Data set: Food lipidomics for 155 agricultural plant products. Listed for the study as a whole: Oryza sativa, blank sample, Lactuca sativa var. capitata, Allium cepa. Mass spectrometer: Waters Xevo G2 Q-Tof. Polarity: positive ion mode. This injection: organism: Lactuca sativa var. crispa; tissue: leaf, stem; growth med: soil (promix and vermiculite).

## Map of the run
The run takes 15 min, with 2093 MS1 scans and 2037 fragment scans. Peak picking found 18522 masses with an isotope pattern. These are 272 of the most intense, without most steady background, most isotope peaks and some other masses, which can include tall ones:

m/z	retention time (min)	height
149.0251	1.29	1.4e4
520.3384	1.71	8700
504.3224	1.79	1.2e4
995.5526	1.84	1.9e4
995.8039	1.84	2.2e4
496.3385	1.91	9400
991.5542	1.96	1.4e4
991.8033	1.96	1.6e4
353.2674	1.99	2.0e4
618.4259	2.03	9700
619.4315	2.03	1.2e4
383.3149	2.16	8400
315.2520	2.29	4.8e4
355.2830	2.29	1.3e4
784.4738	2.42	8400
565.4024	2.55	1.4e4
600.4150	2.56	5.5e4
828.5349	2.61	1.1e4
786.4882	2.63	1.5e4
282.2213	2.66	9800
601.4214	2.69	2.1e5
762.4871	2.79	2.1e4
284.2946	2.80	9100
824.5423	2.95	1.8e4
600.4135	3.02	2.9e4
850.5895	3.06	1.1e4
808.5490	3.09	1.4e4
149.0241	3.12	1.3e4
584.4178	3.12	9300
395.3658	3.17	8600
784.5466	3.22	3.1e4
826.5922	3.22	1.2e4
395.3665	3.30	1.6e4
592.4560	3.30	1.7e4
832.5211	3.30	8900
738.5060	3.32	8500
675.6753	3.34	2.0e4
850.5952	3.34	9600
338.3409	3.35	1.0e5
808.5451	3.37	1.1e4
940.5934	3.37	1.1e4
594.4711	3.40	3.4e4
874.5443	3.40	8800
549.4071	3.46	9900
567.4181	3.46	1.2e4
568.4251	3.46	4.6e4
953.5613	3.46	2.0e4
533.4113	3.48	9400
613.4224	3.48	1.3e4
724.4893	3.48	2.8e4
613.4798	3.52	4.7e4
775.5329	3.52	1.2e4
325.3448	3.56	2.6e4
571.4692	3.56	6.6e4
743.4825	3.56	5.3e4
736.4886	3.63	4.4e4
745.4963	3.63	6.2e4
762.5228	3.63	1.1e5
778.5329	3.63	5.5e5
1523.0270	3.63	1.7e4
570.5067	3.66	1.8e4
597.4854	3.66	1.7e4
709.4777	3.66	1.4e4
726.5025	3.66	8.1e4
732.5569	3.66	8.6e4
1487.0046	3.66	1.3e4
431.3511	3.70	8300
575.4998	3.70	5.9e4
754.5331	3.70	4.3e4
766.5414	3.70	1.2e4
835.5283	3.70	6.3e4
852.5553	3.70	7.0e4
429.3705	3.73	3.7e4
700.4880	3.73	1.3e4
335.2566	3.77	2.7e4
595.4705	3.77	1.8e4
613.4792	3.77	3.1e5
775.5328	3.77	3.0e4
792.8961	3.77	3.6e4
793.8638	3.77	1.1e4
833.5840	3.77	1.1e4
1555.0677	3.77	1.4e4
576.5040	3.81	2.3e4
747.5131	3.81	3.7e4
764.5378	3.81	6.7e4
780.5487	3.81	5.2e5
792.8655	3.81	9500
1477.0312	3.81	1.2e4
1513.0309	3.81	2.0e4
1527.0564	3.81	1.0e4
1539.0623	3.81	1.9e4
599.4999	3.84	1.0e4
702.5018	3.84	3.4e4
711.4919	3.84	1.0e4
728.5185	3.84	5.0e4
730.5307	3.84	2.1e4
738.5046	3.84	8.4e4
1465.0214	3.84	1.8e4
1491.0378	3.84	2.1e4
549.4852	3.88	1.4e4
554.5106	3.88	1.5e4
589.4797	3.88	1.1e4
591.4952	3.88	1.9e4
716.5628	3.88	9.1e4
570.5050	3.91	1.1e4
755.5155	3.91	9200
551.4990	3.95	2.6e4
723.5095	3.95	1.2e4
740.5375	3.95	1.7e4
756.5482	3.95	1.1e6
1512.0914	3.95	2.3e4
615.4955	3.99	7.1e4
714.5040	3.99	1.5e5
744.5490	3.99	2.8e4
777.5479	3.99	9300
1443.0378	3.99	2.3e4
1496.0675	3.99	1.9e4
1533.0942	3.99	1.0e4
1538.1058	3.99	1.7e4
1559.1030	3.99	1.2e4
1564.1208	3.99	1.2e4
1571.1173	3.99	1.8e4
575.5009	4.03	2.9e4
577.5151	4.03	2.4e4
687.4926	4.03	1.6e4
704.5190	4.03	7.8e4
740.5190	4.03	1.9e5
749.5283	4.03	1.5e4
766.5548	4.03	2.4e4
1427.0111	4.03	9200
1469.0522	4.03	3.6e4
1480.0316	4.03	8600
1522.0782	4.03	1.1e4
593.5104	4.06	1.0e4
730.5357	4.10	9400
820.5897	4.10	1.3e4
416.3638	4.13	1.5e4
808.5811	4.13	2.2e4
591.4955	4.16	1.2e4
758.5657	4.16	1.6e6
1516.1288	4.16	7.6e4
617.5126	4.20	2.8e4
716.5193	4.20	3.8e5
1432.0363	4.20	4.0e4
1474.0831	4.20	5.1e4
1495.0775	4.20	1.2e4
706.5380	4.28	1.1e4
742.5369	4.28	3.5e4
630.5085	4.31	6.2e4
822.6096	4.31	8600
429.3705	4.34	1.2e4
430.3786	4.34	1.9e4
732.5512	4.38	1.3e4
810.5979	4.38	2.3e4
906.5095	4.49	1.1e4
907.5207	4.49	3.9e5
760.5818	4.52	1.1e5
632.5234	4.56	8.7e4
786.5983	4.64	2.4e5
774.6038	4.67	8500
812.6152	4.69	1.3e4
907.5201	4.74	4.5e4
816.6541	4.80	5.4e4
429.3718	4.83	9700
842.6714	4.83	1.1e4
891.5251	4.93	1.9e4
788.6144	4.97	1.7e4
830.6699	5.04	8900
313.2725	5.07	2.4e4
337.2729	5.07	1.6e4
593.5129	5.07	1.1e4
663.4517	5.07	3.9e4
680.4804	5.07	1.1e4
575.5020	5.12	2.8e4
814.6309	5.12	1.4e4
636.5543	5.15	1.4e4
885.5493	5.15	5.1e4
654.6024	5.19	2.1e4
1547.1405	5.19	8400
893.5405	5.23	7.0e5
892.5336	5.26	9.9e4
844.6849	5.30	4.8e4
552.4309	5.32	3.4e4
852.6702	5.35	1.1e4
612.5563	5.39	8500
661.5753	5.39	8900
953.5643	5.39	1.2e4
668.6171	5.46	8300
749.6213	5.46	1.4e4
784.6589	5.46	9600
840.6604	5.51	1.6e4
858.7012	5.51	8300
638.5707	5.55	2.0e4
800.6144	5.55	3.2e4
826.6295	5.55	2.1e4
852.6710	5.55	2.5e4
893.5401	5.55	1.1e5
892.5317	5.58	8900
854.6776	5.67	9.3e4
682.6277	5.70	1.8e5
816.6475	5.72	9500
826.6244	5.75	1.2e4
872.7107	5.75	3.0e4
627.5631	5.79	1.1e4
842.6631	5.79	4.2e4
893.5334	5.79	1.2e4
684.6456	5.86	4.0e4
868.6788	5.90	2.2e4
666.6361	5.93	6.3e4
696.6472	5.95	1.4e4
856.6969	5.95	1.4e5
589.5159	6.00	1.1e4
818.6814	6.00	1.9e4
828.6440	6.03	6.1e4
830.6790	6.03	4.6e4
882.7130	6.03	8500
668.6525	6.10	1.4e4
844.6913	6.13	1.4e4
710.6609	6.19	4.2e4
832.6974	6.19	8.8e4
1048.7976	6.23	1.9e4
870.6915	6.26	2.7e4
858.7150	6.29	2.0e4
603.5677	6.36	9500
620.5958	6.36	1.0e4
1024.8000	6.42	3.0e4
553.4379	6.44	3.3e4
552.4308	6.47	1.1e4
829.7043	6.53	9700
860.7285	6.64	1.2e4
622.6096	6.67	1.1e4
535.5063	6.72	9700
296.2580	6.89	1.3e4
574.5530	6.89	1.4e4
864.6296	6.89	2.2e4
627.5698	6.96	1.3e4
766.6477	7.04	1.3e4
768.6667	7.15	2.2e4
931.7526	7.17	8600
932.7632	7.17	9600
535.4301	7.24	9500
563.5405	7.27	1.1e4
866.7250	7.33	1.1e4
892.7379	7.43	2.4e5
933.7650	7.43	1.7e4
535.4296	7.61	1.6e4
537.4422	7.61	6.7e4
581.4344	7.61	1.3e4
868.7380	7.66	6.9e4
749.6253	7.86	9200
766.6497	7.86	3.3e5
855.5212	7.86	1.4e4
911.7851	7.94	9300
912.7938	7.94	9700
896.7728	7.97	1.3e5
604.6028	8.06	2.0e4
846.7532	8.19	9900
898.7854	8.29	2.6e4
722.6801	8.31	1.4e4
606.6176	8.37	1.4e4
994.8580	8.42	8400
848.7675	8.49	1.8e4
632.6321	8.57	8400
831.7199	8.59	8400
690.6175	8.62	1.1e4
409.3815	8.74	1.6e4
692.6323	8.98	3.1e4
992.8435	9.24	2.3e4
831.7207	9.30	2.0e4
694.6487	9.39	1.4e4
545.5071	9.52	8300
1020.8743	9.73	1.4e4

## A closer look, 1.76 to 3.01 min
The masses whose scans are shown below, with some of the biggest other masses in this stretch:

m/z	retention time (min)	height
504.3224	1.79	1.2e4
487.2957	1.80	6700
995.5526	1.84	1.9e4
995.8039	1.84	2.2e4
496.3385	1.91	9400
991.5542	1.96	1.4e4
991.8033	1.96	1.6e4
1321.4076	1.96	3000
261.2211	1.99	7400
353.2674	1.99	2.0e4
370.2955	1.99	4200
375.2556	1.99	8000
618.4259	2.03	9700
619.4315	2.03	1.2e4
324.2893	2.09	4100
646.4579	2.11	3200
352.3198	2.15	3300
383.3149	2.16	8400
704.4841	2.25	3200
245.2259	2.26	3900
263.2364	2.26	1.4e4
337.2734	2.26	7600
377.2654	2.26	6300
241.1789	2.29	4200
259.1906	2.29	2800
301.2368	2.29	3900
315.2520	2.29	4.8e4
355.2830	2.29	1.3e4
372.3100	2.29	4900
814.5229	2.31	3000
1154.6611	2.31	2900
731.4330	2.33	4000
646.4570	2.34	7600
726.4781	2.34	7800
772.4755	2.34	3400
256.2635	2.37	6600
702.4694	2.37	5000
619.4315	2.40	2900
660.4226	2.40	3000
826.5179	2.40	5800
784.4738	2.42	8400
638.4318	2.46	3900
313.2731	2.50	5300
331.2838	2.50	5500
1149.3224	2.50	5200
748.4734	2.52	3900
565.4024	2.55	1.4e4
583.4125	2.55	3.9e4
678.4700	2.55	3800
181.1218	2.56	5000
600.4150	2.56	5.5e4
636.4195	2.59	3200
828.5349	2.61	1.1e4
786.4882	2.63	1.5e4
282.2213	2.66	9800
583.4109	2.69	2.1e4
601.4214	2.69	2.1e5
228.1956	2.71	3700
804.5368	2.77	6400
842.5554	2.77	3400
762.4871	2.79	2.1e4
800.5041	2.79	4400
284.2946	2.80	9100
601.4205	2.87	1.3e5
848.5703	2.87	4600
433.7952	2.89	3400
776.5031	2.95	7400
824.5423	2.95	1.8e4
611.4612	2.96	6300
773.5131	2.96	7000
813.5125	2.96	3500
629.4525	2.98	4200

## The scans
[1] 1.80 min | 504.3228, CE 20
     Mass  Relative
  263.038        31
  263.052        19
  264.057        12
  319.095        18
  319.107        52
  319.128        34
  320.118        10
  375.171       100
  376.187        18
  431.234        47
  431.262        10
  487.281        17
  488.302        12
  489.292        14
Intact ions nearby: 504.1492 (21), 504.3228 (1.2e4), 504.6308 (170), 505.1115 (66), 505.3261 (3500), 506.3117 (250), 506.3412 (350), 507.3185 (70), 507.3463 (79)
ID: Ion formula probably C29H47NO4P+. Estimated probability 0.55.
Fragment ions: 319.107 = C17H20O4P+ | 375.171 = C21H28O4P+ | 431.234 = C25H36O4P+ loss of C4H11N
Chance of each structure for C29H43O4P [M+NH4]+: CC(C)(C)c1cc2c(c(C(C)(C)C)c1)OP(=O)(O)Oc1c(cc(C(C)(C)C)cc1C(C)(C)C)C2: 0.45 | other: 0.55

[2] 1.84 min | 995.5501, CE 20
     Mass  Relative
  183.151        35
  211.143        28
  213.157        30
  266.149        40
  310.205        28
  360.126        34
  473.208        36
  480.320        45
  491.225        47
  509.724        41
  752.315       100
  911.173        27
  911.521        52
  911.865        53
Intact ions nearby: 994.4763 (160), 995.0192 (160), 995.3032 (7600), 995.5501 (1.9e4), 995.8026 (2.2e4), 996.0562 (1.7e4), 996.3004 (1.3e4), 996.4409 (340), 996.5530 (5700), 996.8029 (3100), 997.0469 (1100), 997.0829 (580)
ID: Likely multiply charged ion. This ion alone may not settle the call. Estimated probability 0.90. The spectrum may be mixed.

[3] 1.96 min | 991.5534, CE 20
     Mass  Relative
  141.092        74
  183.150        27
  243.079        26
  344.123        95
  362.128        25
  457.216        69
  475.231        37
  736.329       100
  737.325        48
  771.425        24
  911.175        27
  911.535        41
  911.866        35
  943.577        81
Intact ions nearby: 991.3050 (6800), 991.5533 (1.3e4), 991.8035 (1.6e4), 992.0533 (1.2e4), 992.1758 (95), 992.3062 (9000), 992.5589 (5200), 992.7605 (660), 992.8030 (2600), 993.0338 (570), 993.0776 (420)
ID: Likely multiply charged ion. This ion alone may not settle the call. Estimated probability 0.90. The spectrum may be mixed.

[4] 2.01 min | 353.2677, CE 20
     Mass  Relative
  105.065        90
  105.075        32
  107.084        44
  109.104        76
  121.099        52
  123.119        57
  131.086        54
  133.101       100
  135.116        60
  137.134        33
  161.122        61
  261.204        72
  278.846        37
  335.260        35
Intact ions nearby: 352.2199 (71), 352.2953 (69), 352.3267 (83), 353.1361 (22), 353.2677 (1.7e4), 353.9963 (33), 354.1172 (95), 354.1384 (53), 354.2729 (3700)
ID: Ion formula probably C21H37O4+. Much of the strong signal is not assigned to this ion.

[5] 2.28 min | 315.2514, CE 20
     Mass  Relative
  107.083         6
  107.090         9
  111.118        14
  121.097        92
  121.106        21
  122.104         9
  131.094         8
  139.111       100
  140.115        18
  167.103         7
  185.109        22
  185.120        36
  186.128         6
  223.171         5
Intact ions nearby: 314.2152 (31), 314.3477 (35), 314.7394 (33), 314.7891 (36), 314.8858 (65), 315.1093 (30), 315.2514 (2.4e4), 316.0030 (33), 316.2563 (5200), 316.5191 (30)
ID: Composition C18H35O4+; not identified further. This scan alone may not settle the call. Much of the strong signal is not assigned to this ion.

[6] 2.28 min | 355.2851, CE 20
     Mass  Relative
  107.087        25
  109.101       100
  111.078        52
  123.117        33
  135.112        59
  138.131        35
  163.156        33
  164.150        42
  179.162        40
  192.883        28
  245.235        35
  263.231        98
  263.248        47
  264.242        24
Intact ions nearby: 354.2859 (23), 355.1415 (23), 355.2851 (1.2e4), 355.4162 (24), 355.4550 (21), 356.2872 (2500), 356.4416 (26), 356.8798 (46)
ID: Composition C21H39O4+; not identified further. This scan alone may not settle the call. Much of the strong signal is not assigned to this ion.

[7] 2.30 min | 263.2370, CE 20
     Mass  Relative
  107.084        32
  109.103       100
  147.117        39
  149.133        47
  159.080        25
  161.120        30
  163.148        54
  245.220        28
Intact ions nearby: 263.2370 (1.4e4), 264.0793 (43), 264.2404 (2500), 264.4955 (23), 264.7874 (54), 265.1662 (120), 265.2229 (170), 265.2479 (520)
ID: Composition C18H31O+; not identified further. Estimated probability 0.92.
Fragment ions: 107.084 = C8H11+ | 109.103 = C8H13+ | 147.117 = C11H15+ | 149.133 = C11H17+ | 163.148 = C12H19+

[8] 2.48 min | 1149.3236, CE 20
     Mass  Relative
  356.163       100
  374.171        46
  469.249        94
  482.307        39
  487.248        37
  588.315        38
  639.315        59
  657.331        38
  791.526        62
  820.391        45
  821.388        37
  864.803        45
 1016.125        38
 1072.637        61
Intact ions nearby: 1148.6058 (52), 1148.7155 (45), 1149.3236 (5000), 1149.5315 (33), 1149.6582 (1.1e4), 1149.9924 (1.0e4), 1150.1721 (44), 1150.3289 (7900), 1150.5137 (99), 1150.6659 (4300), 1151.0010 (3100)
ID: Likely multiply charged ion. This ion alone may not settle the call. Estimated probability 0.90. The spectrum may be mixed.

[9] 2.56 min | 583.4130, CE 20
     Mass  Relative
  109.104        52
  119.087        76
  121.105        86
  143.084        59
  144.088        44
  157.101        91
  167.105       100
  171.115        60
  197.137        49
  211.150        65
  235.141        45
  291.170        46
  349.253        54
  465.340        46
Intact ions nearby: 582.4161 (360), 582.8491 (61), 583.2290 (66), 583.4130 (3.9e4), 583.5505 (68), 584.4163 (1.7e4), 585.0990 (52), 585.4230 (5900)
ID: Ion formula probably C40H55O3+. Much of the strong signal is not assigned to this ion.

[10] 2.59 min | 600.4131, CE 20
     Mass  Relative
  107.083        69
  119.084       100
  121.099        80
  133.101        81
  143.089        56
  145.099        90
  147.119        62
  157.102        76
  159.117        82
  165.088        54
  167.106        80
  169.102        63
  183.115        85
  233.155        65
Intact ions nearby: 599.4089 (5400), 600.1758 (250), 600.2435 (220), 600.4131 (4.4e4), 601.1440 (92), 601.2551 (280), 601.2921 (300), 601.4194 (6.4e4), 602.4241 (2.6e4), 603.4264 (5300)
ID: Low-mass fragments fit 169.102 C13H13+, 157.102 C12H13+.

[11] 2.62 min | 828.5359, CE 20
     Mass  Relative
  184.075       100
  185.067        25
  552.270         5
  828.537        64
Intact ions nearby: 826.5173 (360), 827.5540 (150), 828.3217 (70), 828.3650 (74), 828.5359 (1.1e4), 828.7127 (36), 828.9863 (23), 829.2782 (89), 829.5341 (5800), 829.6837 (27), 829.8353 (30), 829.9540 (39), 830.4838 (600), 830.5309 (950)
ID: Ion formula probably C44H79NO11P+. This scan alone may not settle the call. Estimated probability 0.72.
Fragment ions: 185.067 = C5H13O7+ | 828.537 = precursor
Chance of each structure for C44H78NO11P [M+H]+: CCCCCC=CCC1C(=CC2OC2CCCC(=O)OC(COC(=O)CCCCCCCCCCCCCCC)COP(=O)([O-])OCC[N+](C)(C)C)C(=O)CC1O: 0.29 | other: 0.71

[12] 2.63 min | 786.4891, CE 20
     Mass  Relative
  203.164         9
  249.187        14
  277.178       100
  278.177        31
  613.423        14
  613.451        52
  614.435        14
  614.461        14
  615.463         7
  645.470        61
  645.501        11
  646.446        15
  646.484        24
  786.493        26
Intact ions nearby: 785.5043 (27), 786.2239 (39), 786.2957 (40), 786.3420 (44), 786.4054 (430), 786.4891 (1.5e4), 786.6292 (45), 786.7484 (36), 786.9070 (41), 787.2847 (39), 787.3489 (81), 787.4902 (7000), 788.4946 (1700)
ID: Ion formula probably C41H73NO11P+. Estimated probability 0.51.
Fragment ions: 203.164 = C11H23O3+ | 249.187 = C16H25O2+ | 277.178 = C17H25O3+ | 278.177 = C16H24NO3+ | 613.423 = C34H62O7P+ | 614.435 = C30H65NO9P+ | 614.461 = C34H64NO8+ | 645.501 = C40H70O4P+ | 786.493 = precursor
Chance of each structure for C41H72NO11P [M+H]+: CCCCCC=CCC=CCCCCCCCC(=O)OC(COC(=O)CC=CCC1C(O)CC(O)C1C=CC(O)CCCCC)COP(=O)(O)OCCN: 0.06 | CCCCCCC=CCCCCCCCC(=O)OCC(COP(=O)(O)OCCN)OC(=O)CCCC=CCC1C(O)CC(=O)C1C=CC(O)CCCCC: 0.04 | CCCCCC=CCC=CCCCCCCCC(=O)OCC(COP(=O)(O)OCCN)OC(=O)CC=CCC1C(O)CC(O)C1C=CC(O)CCCCC: 0.04 | CCC=CCC(O)C=CC1C2CC(OO2)C1CC=CCCCC(=O)OC(COC(=O)CCCCCCCCCCCCCCC)COP(=O)(O)OCCN: 0.04 | other: 0.82

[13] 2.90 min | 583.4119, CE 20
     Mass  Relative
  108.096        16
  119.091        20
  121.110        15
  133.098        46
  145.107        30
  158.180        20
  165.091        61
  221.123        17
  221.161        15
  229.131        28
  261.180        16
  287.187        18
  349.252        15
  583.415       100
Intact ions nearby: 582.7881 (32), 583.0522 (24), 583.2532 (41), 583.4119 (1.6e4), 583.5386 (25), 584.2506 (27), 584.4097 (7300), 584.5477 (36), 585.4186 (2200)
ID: Ion formula probably C40H55O3+. This scan alone may not settle the call. Much of the strong signal is not assigned to this ion.

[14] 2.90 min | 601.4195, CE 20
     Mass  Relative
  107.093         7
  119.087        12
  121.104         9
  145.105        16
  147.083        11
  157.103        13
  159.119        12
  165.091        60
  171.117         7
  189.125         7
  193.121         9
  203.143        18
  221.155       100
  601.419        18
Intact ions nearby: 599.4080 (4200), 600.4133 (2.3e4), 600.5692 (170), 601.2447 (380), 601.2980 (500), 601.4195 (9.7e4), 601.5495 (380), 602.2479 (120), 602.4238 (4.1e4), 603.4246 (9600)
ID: Composition C40H57O4+; not identified further. Estimated probability 0.97. Class: Prenol lipids. This scan alone may not settle the call.
Fragment ions: 119.087 = C9H11+ | 165.091 = C10H13O2+ | 171.117 = C13H15+ | 193.121 = C12H17O2+ | 203.143 = C14H19O+ | 221.155 = C14H21O2+ | 601.419 = precursor

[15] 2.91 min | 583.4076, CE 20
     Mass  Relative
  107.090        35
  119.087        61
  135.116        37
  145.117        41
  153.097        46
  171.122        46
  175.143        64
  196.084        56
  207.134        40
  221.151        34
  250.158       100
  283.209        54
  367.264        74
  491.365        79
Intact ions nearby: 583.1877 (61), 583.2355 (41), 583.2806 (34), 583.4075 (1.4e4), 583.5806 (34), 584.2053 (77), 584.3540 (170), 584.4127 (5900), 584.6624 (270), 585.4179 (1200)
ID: Ion formula probably C40H55O3+. This scan alone may not settle the call. Much of the strong signal is not assigned to this ion.

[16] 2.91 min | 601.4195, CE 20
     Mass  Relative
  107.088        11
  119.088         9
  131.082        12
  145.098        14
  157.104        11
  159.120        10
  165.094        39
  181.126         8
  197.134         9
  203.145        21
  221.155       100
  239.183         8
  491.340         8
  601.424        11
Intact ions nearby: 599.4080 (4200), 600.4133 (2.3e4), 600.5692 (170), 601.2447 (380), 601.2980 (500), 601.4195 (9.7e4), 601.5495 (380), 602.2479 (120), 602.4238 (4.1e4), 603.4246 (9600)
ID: Composition C40H57O4+; not identified further. Estimated probability 0.97. Class: Prenol lipids. This scan alone may not settle the call.
Fragment ions: 197.134 = C15H17+ | 203.145 = C14H19O+ | 221.155 = C14H21O2+ | 601.424 = precursor

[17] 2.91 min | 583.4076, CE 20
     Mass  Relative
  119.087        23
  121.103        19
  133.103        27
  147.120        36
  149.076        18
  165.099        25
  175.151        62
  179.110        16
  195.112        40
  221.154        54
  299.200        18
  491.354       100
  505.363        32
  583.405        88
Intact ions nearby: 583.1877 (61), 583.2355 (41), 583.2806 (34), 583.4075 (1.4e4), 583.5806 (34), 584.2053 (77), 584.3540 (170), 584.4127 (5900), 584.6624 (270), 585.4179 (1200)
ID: Neutral losses: C6H6 to 505.363.

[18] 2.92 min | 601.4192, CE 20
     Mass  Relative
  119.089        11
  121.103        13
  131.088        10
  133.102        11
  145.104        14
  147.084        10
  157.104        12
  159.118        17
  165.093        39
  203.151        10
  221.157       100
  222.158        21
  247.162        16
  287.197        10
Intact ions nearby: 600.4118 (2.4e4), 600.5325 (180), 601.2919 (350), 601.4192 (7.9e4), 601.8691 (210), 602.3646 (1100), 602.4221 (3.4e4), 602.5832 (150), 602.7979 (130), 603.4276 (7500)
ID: Composition C40H57O4+; not identified further. This scan alone may not settle the call. Much of the strong signal is not assigned to this ion.

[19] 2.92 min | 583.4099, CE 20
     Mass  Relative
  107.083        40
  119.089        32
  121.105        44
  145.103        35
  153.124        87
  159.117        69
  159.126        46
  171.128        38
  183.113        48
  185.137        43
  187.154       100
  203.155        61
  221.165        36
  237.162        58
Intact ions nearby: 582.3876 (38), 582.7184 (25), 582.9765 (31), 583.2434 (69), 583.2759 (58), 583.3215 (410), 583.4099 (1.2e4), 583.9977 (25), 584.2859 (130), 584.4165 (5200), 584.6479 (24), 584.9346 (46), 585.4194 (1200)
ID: Ion formula probably C40H55O3+. This scan alone may not settle the call. Much of the strong signal is not assigned to this ion.

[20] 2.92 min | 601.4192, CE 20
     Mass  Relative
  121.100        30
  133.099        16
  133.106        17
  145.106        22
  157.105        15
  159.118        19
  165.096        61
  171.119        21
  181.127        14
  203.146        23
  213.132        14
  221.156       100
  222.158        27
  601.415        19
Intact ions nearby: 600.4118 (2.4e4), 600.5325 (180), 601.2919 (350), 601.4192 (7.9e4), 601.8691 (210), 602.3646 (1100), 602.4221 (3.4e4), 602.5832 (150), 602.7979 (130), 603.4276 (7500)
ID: Composition C40H57O4+; not identified further. This scan alone may not settle the call. Much of the strong signal is not assigned to this ion.

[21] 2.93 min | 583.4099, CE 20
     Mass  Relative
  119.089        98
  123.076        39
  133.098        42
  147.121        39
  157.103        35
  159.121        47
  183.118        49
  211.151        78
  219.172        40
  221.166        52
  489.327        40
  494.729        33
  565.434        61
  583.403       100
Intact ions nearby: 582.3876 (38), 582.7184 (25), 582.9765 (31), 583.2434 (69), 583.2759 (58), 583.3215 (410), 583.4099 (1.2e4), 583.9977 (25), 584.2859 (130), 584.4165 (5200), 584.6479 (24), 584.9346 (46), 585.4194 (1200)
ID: Unknown.

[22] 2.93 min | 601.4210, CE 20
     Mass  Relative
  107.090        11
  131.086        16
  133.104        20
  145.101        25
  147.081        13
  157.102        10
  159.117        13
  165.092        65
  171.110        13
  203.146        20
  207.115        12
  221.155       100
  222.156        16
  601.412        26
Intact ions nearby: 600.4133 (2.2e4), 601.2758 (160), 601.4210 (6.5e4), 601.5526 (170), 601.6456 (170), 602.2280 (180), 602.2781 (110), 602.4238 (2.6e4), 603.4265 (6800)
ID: Ion formula probably C40H57O4+. Estimated probability 0.79.
Fragment ions: 131.086 = C10H11+ | 145.101 = C11H13+ | 147.081 = C10H11O+ | 157.102 = C12H13+ | 159.117 = C12H15+ | 165.092 = C10H13O2+ | 207.115 = C16H15+ | 221.155 = C14H21O2+

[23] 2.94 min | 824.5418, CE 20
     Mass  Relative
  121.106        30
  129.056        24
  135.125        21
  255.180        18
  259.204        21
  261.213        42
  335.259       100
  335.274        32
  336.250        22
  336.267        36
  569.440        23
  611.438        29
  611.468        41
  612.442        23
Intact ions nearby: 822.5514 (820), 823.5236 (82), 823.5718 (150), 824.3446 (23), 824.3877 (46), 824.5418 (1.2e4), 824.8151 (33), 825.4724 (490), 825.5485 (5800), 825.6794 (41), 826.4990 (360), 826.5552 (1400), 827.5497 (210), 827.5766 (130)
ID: Ion formula probably C45H79NO10P+. This ion alone may not settle the call. Estimated probability 0.59.
Fragment ions: 129.056 = C6H9O3+ | 259.204 = C18H27O+ | 335.259 = C21H35O3+ | 569.440 = C33H61O7+

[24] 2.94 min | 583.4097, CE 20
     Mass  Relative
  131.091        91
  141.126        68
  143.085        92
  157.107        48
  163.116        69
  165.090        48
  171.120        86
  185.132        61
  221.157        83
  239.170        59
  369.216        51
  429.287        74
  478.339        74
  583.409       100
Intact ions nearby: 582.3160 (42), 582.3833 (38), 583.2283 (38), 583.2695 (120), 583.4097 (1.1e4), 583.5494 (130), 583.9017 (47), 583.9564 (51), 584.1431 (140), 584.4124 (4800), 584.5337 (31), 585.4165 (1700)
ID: Ion formula probably C40H55O3+. This scan alone may not settle the call. Much of the strong signal is not assigned to this ion.

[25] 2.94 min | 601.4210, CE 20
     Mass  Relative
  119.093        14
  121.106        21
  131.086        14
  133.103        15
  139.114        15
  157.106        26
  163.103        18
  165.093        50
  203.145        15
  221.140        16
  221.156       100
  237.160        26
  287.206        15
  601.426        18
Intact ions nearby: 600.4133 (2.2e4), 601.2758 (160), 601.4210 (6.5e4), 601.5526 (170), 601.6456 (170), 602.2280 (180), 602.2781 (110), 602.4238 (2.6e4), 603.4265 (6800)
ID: Composition C40H57O4+; not identified further. This scan alone may not settle the call. Much of the strong signal is not assigned to this ion.

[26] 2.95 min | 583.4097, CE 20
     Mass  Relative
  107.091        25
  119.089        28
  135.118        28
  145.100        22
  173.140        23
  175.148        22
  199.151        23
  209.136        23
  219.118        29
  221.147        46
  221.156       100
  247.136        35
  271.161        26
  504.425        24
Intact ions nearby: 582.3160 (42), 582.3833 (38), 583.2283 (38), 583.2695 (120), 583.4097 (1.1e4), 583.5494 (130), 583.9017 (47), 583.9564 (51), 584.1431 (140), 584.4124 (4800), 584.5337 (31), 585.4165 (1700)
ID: Ion formula probably C40H55O3+. This scan alone may not settle the call. Much of the strong signal is not assigned to this ion.

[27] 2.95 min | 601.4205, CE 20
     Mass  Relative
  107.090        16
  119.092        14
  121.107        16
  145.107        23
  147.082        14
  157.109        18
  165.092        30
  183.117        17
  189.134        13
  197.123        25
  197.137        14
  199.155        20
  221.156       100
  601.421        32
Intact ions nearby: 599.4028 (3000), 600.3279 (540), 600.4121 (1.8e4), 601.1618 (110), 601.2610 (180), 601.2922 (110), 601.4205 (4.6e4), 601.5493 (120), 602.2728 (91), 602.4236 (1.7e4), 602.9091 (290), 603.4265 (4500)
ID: Composition C40H57O4+; not identified further. This scan alone may not settle the call. Much of the strong signal is not assigned to this ion.

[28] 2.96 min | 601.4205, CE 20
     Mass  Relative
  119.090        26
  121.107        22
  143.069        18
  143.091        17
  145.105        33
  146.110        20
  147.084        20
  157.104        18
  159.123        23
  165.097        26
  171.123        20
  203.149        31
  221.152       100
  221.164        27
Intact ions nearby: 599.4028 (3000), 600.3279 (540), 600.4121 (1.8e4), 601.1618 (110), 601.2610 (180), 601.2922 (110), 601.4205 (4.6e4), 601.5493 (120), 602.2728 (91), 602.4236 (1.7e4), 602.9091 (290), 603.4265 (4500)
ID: Composition C40H57O4+; not identified further. This scan alone may not settle the call. Much of the strong signal is not assigned to this ion.

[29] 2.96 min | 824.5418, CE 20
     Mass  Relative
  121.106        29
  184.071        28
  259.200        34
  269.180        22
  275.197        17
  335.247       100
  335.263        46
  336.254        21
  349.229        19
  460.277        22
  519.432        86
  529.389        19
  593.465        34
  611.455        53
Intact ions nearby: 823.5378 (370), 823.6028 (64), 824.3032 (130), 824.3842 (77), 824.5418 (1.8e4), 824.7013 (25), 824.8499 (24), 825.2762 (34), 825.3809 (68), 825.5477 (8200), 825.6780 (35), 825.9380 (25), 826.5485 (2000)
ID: Ion formula probably C45H79NO10P+. This ion alone may not settle the call. Estimated probability 0.65.
Fragment ions: 336.254 = C20H34NO3+

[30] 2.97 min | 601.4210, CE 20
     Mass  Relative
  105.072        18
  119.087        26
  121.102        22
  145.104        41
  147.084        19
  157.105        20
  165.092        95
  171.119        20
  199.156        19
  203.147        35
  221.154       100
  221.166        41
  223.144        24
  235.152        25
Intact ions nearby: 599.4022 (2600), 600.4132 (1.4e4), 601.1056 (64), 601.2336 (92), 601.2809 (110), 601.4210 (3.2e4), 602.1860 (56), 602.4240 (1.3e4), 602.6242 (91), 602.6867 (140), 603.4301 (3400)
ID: Composition C40H57O4+; not identified further. Estimated probability 0.97. Class: Prenol lipids. This scan alone may not settle the call.
Fragment ions: 119.087 = C9H11+ | 165.092 = C10H13O2+ | 221.154 = C14H21O2+

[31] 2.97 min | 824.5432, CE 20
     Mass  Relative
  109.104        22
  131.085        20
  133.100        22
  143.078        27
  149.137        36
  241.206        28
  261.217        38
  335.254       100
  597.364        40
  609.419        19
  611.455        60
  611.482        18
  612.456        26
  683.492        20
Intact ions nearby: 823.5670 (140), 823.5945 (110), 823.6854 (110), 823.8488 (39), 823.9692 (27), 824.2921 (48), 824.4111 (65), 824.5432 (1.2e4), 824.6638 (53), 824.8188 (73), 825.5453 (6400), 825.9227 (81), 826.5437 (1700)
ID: Ion formula probably C45H79NO10P+. This ion alone may not settle the call.

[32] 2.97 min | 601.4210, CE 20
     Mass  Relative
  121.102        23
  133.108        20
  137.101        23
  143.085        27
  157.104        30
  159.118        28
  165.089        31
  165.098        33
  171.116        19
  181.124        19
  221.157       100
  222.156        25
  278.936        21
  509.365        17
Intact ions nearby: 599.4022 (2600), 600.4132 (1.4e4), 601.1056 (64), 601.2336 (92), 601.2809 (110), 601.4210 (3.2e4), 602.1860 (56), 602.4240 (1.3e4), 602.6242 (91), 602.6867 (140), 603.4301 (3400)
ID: Composition C40H57O4+; not identified further. This scan alone may not settle the call. Much of the strong signal is not assigned to this ion.

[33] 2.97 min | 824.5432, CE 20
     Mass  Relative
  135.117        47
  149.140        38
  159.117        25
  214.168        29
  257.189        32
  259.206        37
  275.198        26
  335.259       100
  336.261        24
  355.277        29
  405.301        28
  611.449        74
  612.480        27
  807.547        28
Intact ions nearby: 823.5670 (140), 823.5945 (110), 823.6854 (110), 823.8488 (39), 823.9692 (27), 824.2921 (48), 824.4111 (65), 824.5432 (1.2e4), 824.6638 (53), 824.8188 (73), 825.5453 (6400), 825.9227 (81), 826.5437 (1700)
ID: Ion formula probably C45H79NO10P+. This ion alone may not settle the call. Estimated probability 0.57.
Fragment ions: 135.117 = C10H15+ | 159.117 = C12H15+ | 257.189 = C18H25O+ | 259.206 = C18H27O+ | 275.198 = C18H27O2+ | 335.259 = C21H35O3+ | 405.301 = C25H41O4+

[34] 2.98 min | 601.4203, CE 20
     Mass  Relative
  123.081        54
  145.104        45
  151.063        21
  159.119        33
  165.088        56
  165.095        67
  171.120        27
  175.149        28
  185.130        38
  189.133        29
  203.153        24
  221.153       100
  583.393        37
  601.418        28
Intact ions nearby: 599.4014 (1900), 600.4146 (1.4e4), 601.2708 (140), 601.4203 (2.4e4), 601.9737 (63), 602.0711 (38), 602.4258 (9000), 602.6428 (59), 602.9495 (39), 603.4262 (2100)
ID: Composition C40H57O4+; not identified further. This scan alone may not settle the call. Much of the strong signal is not assigned to this ion.

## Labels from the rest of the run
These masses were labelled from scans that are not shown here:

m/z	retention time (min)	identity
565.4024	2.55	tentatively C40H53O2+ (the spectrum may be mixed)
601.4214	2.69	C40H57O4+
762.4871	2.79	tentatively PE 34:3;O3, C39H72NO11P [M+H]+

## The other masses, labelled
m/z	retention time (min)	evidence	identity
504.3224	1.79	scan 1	tentatively C29H47NO4P+
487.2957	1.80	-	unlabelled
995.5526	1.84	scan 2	probably a multiply charged ion
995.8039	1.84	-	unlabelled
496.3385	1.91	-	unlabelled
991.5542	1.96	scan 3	probably a multiply charged ion
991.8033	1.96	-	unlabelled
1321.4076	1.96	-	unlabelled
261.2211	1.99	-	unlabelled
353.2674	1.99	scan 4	tentatively C21H37O4+ (the spectrum may be mixed)
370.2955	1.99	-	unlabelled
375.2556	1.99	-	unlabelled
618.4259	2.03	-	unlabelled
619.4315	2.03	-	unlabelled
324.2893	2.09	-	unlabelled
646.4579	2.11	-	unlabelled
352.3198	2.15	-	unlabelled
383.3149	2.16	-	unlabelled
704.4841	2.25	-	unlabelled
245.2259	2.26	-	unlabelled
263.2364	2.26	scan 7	C18H31O+
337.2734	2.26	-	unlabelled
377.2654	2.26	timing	probably [M+Na]+ of the molecule that gives 355.2830 (C21H38O4)
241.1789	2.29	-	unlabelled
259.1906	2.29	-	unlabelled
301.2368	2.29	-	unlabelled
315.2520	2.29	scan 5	probably C18H35O4+ (the spectrum may be mixed)
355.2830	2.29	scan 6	probably C21H39O4+ (the spectrum may be mixed), which with 377.2654 and 372.3100 fits [M+H]+ of C21H38O4
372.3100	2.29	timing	probably [M+NH4]+ of the molecule that gives 355.2830 (C21H38O4)
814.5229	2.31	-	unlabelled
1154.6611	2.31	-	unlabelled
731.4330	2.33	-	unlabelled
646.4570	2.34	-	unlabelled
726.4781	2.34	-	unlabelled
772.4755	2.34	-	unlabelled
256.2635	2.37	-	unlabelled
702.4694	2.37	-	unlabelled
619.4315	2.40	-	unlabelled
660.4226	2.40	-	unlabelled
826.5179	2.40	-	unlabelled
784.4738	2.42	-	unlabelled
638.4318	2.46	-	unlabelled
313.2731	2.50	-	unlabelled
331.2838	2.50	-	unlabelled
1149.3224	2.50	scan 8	probably a multiply charged ion
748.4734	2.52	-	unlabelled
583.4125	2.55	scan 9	tentatively C40H55O3+ (the spectrum may be mixed)
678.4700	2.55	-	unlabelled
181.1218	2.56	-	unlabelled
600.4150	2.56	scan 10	unlabelled
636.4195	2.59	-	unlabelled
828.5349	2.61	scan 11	tentatively C44H79NO11P+
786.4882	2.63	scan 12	tentatively C41H73NO11P+
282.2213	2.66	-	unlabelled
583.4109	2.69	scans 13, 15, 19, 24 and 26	tentatively C40H55O3+ (the spectrum may be mixed)
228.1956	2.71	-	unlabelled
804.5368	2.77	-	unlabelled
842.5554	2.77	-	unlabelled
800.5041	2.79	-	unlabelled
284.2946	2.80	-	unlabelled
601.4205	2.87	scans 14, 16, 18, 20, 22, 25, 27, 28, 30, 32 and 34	probably C40H57O4+
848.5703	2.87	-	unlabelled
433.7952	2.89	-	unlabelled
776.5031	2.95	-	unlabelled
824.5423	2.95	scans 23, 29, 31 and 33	tentatively C45H79NO10P+
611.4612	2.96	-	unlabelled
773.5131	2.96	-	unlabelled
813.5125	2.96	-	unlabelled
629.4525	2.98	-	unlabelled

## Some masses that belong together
- At 2.29 min, 3 masses probably come from one molecule, C21H38O4: 355.2830 [M+H]+, 377.2654 [M+Na]+ and 372.3100 [M+NH4]+.